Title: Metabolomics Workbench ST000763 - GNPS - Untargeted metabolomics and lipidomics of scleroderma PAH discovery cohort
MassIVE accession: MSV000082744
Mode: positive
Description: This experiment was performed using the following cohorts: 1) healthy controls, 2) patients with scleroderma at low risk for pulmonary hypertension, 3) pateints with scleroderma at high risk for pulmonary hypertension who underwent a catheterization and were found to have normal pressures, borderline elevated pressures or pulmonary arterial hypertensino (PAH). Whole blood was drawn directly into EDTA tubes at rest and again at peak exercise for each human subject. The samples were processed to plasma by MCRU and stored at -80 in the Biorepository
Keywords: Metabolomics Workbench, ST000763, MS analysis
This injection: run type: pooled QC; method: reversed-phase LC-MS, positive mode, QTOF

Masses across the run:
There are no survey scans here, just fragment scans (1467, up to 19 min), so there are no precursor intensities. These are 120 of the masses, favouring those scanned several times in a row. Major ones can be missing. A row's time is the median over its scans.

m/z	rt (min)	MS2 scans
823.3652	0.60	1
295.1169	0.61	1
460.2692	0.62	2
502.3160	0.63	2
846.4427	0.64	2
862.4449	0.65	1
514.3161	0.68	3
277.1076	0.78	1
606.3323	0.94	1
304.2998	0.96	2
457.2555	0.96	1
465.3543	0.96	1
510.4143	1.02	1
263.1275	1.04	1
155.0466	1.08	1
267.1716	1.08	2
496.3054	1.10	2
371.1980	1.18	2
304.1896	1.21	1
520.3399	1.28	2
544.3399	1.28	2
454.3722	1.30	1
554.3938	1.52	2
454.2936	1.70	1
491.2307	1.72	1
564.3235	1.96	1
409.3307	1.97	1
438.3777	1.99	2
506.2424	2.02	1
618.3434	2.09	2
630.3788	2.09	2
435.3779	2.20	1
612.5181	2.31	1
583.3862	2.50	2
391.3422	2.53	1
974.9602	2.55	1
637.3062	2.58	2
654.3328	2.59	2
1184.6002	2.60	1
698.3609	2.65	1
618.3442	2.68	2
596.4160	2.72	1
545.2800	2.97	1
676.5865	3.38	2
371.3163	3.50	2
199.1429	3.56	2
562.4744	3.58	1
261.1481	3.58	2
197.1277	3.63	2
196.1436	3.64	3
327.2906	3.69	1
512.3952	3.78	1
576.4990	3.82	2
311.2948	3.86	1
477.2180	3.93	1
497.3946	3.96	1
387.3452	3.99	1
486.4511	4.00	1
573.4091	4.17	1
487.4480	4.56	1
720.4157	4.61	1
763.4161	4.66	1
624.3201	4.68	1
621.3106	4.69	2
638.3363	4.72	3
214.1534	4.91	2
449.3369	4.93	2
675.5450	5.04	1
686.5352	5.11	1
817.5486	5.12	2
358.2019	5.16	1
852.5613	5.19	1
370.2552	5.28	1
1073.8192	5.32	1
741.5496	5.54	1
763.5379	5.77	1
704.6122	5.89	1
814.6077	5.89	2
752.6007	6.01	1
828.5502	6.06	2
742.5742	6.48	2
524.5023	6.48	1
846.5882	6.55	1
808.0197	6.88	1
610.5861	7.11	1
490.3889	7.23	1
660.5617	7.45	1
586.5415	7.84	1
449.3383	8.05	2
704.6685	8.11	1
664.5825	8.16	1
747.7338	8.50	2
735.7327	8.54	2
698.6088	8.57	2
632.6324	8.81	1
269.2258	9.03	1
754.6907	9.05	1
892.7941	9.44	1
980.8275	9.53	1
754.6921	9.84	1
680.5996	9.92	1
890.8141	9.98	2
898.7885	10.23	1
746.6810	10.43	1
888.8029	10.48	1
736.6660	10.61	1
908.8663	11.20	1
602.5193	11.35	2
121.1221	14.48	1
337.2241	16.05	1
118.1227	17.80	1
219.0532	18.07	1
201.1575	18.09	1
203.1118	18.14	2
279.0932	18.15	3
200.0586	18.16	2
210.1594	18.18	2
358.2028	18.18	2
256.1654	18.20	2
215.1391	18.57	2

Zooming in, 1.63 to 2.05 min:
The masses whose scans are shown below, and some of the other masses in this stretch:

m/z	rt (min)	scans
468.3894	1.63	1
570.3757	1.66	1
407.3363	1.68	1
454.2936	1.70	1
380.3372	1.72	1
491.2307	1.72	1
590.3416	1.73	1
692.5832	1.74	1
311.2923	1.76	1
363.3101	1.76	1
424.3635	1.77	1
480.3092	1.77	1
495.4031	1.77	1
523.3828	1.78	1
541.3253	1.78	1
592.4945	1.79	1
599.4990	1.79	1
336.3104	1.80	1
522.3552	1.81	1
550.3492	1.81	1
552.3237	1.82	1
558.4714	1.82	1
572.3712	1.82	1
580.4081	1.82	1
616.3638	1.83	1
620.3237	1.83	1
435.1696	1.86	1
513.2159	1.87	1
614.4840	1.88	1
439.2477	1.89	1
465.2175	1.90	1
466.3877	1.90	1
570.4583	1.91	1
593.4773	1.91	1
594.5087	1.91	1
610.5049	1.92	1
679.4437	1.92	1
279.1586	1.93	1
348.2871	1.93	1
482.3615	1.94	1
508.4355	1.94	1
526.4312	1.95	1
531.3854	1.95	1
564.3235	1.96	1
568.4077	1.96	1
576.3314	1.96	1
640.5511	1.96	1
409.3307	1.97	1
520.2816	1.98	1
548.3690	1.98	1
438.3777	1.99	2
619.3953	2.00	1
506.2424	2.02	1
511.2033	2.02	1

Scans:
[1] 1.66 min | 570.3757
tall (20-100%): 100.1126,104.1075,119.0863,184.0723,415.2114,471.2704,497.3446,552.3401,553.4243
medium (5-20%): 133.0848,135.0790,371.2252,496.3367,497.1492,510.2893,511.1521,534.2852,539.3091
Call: Low-mass fragments fit 119.0863 C9H11+, 104.1075 C5H14NO+, 100.1126 C6H14N+. Commonly read as 104.1075 (choline), though other structures fit. Candidate ion formulas, none certain: C27H57NO9P+ 0.24. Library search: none.

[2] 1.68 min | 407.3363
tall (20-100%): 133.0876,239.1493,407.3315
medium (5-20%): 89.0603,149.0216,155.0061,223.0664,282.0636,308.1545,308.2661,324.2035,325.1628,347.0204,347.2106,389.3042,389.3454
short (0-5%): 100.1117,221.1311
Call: Low-mass fragments fit 100.1117 C6H14N+, 89.0603 C4H9O2+. Commonly read as 89.0603 (polyethylene glycol unit), though other structures fit. No confident formula. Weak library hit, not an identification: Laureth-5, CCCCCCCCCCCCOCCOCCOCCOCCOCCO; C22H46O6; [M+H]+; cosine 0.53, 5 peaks.

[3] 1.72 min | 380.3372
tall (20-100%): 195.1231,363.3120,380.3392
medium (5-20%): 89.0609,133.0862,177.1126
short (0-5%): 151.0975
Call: [M+NH4]+ of C20H42O5; probably 3,6,9,12-Tetraoxatetracosan-1-ol, CCCCCCCCCCCCOCCOCCOCCOCCO or a near isomer. Likely class: Organooxygen compounds.
Annotated peaks: 380.3392: precursor | 363.3120: C20H43O5+ (NH3 lost) | 195.1231: C8H19O5+ (C12H27N lost)

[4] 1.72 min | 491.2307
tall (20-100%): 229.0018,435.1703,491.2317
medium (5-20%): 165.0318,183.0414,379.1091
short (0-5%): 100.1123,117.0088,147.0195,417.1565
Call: Best ion formula, uncertain: C23H41O7P2+. Likely class: Benzene and substituted derivatives.
Annotated peaks: 491.2317: precursor | 435.1703: C19H33O7P2+ (C4H8 lost) | 379.1091: C15H25O7P2+ (C8H16 lost) | 229.0018: C5H11O6P2+ | 165.0318: C5H10O4P+

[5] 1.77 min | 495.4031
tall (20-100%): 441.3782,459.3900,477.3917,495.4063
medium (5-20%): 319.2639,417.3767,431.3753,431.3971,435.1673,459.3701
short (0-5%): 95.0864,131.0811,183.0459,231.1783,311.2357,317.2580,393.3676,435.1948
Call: Best ion formula, uncertain: C30H55O5+. This scan alone may not settle the call.

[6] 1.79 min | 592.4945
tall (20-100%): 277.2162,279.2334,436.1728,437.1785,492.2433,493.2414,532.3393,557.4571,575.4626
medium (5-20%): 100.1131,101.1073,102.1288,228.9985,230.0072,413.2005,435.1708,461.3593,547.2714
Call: Best ion formula, uncertain: C36H66NO5+. This scan alone may not settle the call.

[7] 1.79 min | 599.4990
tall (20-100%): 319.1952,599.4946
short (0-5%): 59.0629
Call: Best ion formula, uncertain: C34H67N2O6+. Another ion of the same compound would help confirm this.

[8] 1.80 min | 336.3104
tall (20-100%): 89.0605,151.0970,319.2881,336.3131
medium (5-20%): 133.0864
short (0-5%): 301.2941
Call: [M+NH4]+ of C18H38O4; probably Triethylene Glycol Monododecyl Ether, CCCCCCCCCCCCOCCOCCOCCO or a near isomer. Likely class: Organooxygen compounds.
Annotated peaks: 336.3131: precursor | 151.0970: C6H15O4+ (C12H27N lost)

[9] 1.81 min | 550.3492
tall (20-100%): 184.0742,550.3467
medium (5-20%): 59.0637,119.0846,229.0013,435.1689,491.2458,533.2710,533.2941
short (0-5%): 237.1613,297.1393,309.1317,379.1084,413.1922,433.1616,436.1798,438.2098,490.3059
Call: Best ion formula, uncertain: C27H53NO8P+. Likely class: Glycerophospholipids. This scan alone may not settle the call.
Annotated peaks: 550.3467: precursor | 237.1613: C11H26O3P+ | 184.0742: C5H15NO4P+ | 119.0846: C9H11+

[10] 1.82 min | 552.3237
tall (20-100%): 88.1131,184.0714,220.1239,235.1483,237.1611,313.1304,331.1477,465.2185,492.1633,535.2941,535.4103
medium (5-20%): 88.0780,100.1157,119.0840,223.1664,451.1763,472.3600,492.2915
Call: Precursor loses NH3 to 535.2941. Low-mass fragments fit 88.1131 C5H14N+. No confident formula. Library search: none.

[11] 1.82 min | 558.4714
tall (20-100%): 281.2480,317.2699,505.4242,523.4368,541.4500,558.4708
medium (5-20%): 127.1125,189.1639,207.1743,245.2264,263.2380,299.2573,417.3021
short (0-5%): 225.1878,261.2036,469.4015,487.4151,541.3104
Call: Best ion formula, uncertain: C32H64NO6+.
Annotated peaks: 558.4708: precursor | 541.4500: C32H61O6+ (NH3 lost) | 523.4368: C32H59O5+ (H2O + NH3 lost) | 505.4242: C32H57O4+ (2 H2O + NH3 lost) | 469.4015: C32H53O2+ | 317.2699: C18H37O4+ | 299.2573: C18H35O3+ | 281.2480: C18H33O2+ | 263.2380: C18H31O+ | 245.2264: C18H29+ | 207.1743: C14H23O+ | 189.1639: C14H21+ | 127.1125: C8H15O+

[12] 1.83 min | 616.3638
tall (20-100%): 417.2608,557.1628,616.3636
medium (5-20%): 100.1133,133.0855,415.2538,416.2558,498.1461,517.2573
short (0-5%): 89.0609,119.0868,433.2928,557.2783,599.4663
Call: Best ion formula, uncertain: C29H56NNaO9P+. Another ion of the same compound would help confirm this.

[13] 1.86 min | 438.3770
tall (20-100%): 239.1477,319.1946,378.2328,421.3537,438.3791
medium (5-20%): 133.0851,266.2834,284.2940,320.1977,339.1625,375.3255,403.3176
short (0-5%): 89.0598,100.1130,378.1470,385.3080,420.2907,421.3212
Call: Best ion formula, uncertain: C23H52NO6+. This scan alone may not settle the call.

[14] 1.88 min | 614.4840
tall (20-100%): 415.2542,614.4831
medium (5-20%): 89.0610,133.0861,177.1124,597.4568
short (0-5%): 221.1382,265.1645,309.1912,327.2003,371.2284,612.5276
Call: C31H68NO10+; most likely C31H64O10 as [M+NH4]+. No structure assigned.
Candidates for C31H64O10 [M+NH4]+, with the chance of each: 5% CCCCCCCCCCCCCOCCOCCOCCOCCOCCOCCOCCOCCOCCO | 5% CCCCCCCC(CCCCC)OCCOCCOCCOCCOCCOCCOCCOCCOCCO | 3% CCCCCCCCCCCC(C)OCCOCCOCCOCCOCCOCCOCCOCCOCCO (in silico) | 87% not listed
Annotated peaks: 614.4831: precursor | 597.4568: C31H65O10+ (NH3 lost) | 415.2542: C18H39O10+ (C13H29N lost) | 371.2284: C16H35O9+ | 327.2003: C14H31O8+ | 221.1382: C10H21O5+ | 177.1124: C8H17O4+ | 133.0861: C6H13O3+

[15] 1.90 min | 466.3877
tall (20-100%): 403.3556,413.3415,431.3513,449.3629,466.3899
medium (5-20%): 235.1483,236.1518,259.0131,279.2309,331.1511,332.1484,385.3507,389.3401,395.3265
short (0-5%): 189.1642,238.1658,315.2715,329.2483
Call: A weak lead: FA 28:4;O2, C28H48O4, [M+NH4]+.
Annotated peaks: 466.3899: precursor | 449.3629: C28H49O4+ (NH3 lost) | 431.3513: C28H47O3+ (H2O + NH3 lost) | 413.3415: C28H45O2+ (2 H2O + NH3 lost) | 403.3556: C27H47O2+ (CH5NO2 lost) | 389.3401: C26H45O2+ (C2H7NO2 lost) | 279.2309: C18H31O2+ (C10H21NO2 lost) | 235.1483: C18H19+

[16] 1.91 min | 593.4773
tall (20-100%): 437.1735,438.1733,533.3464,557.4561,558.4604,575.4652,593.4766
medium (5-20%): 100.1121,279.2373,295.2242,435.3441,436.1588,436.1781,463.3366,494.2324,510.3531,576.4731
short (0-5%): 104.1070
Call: Best ion formula, uncertain: C36H65O6+.

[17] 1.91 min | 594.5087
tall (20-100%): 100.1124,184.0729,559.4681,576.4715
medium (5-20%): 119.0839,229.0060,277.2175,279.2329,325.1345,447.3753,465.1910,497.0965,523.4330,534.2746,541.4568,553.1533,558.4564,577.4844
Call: Precursor loses NH3 to 577.4844, H2O + NH3 to 559.4681. Low-mass fragments fit 100.1124 C6H14N+. No confident formula. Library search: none.

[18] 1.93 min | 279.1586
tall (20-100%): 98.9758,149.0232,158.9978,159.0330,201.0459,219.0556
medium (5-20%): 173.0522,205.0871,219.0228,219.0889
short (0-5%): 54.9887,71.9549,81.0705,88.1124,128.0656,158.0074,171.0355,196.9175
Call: Reads as calcium adduct ion (CaC10H27N2O4+).

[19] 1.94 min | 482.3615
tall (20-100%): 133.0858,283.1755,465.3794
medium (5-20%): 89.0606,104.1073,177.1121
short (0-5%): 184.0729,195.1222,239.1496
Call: Best ion formula, uncertain: C24H53NO6P+.

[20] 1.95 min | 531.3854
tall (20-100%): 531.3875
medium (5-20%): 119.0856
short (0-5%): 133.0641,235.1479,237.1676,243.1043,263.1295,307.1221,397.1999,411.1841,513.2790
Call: C27H56NaO8+; most likely C27H56O8 as [M+Na]+. No structure assigned. Likely class: Organooxygen compounds. Another ion of the same compound would help confirm this.
Annotated peaks: 531.3875: precursor | 133.0641: C9H9O+ | 119.0856: C9H11+

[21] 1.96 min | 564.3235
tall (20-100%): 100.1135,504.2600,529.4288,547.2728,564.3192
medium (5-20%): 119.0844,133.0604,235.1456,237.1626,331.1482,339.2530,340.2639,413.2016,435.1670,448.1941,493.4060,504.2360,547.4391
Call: No confident formula. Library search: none.

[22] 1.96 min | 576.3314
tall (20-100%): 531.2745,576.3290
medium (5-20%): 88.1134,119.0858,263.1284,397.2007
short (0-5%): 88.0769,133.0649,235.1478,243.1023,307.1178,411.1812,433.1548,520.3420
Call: Precursor loses C2H7N to 531.2745. Low-mass fragments fit 119.0858 C9H11+. Candidate ion formulas, none certain: C35H46NO6+ 0.09. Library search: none.

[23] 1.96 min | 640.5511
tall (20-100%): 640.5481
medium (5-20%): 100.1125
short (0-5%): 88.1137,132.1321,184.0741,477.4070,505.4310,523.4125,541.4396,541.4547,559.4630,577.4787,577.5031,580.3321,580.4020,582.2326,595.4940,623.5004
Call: Precursor loses C2H7N to 595.4940. Low-mass fragments fit 100.1125 C6H14N+. No confident formula. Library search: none.

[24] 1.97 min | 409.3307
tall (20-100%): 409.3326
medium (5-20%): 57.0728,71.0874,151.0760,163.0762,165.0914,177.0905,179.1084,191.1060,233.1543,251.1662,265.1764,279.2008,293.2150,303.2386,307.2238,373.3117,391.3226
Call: Best ion formula, uncertain: C25H45O4+. This scan alone may not settle the call.

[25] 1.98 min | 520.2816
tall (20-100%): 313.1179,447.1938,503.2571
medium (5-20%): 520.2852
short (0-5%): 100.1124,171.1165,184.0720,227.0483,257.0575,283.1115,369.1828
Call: Precursor loses NH3 to 503.2571. Candidate ion formulas, none certain: C30H38N3O5+ 0.62; C28H43NO6P+ 0.17; C27H42N3O5S+ 0.11. Under C30H38N3O5+: assigned ions: 503.2571 C30H35N2O5+, 447.1938 C26H27N2O5+, 313.1179 C17H17N2O4+. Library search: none.

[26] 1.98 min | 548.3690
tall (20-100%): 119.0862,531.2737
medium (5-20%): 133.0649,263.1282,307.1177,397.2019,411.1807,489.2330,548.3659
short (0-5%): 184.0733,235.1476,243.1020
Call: Ion formula C28H55NO7P+; adduct and structure open.

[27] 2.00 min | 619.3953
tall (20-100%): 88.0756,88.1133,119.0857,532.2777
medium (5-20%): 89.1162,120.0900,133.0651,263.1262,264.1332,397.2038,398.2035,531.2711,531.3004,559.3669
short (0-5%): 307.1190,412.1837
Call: Low-mass fragments fit 119.0857 C9H11+, 88.0756 C4H10NO+. No confident formula. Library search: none.

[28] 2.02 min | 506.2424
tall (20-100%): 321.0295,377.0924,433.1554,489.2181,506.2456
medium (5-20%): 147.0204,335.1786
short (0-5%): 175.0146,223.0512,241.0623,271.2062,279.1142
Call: C23H42NO7P2+; most likely C23H38O7P2 as [M+NH4]+. No structure assigned.
Candidates for C23H38O7P2 [M+NH4]+, with the chance of each: 18% CC(C)(C)c1cc(C(C)(C)C)c(OP2OCC3(CO2)COP(=O)(O)OC3)c(C(C)(C)C)c1 (in silico) | 82% not listed
Annotated peaks: 506.2456: precursor | 489.2181: C23H39O7P2+ (NH3 lost) | 433.1554: C19H31O7P2+ (C4H11N lost) | 377.0924: C15H23O7P2+ (C8H19N lost) | 335.1786: C19H28O3P+ | 321.0295: C11H15O7P2+ (C12H27N lost) | 147.0204: C5H8O3P+

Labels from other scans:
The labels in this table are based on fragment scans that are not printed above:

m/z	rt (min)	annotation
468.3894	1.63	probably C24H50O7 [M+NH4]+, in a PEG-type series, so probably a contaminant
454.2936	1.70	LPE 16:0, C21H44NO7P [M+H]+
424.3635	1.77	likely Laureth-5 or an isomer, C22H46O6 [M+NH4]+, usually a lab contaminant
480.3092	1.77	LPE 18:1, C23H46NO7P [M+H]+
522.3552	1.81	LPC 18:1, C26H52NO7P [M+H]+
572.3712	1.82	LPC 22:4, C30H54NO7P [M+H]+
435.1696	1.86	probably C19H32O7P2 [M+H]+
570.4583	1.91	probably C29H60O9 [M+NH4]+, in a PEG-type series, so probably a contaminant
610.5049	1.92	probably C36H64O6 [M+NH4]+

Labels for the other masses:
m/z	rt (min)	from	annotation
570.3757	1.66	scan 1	unknown
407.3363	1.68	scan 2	unknown
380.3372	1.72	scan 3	likely 3,6,9,12-Tetraoxatetracosan-1-ol or an isomer, C20H42O5 [M+NH4]+, usually a lab contaminant
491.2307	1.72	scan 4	tentatively C23H41O7P2+
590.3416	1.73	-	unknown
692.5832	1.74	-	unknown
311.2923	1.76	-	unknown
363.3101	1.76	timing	probably [M+H]+ of the molecule that gives 380.3372 (likely 3,6,9,12-Tetraoxatetracosan-1-ol or an isomer), usually a lab contaminant
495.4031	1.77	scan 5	tentatively C30H55O5+
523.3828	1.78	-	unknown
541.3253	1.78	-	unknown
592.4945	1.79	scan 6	tentatively C36H66NO5+
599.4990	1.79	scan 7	tentatively C34H67N2O6+
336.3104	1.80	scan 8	likely Triethylene Glycol Monododecyl Ether or an isomer, C18H38O4 [M+NH4]+, usually a lab contaminant
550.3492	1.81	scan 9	tentatively C27H53NO8P+
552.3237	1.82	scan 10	unknown
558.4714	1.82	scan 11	tentatively C32H64NO6+
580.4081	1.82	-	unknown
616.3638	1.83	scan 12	tentatively C29H56NNaO9P+
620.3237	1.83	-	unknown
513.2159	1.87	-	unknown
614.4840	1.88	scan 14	probably C31H64O10 [M+NH4]+, in a PEG-type series, so probably a contaminant
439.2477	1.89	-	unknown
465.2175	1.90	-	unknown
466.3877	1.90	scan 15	tentatively FA 28:4;O2, C28H48O4 [M+NH4]+
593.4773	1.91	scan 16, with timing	probably [M+H]+ of the molecule that gives 610.5049 (C36H64O6)
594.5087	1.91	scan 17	unknown
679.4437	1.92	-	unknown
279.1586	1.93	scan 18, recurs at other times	probably a calcium adduct ion (perhaps background, or a peak's tail)
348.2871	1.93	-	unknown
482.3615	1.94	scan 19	tentatively C24H53NO6P+
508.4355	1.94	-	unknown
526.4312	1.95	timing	probably [M+NH4]+ of the molecule that gives 531.3854 (C27H56O8)
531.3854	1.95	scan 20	probably C27H56O8 [M+Na]+
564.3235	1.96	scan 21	unknown
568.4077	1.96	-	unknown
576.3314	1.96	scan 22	unknown
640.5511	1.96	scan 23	unknown
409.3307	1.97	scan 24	tentatively C25H45O4+
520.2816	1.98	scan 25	unknown
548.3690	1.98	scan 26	probably C28H55NO7P+
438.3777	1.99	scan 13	tentatively C23H52NO6+, in a PEG-type series, so probably a contaminant
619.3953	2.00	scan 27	unknown
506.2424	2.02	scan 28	probably C23H38O7P2 [M+NH4]+
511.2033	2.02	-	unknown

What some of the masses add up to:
- At 1.72 min, 2 masses probably come from one molecule, likely 3,6,9,12-Tetraoxatetracosan-1-ol or an isomer (C20H42O5), usually a lab contaminant: 380.3372 [M+NH4]+ and 363.3101 [M+H]+.
- At 1.92 min, 2 masses probably come from one molecule, C36H64O6: 610.5049 [M+NH4]+ and 593.4773 [M+H]+.
- At 1.95 min, 2 masses probably come from one molecule, C27H56O8: 531.3854 [M+Na]+ and 526.4312 [M+NH4]+.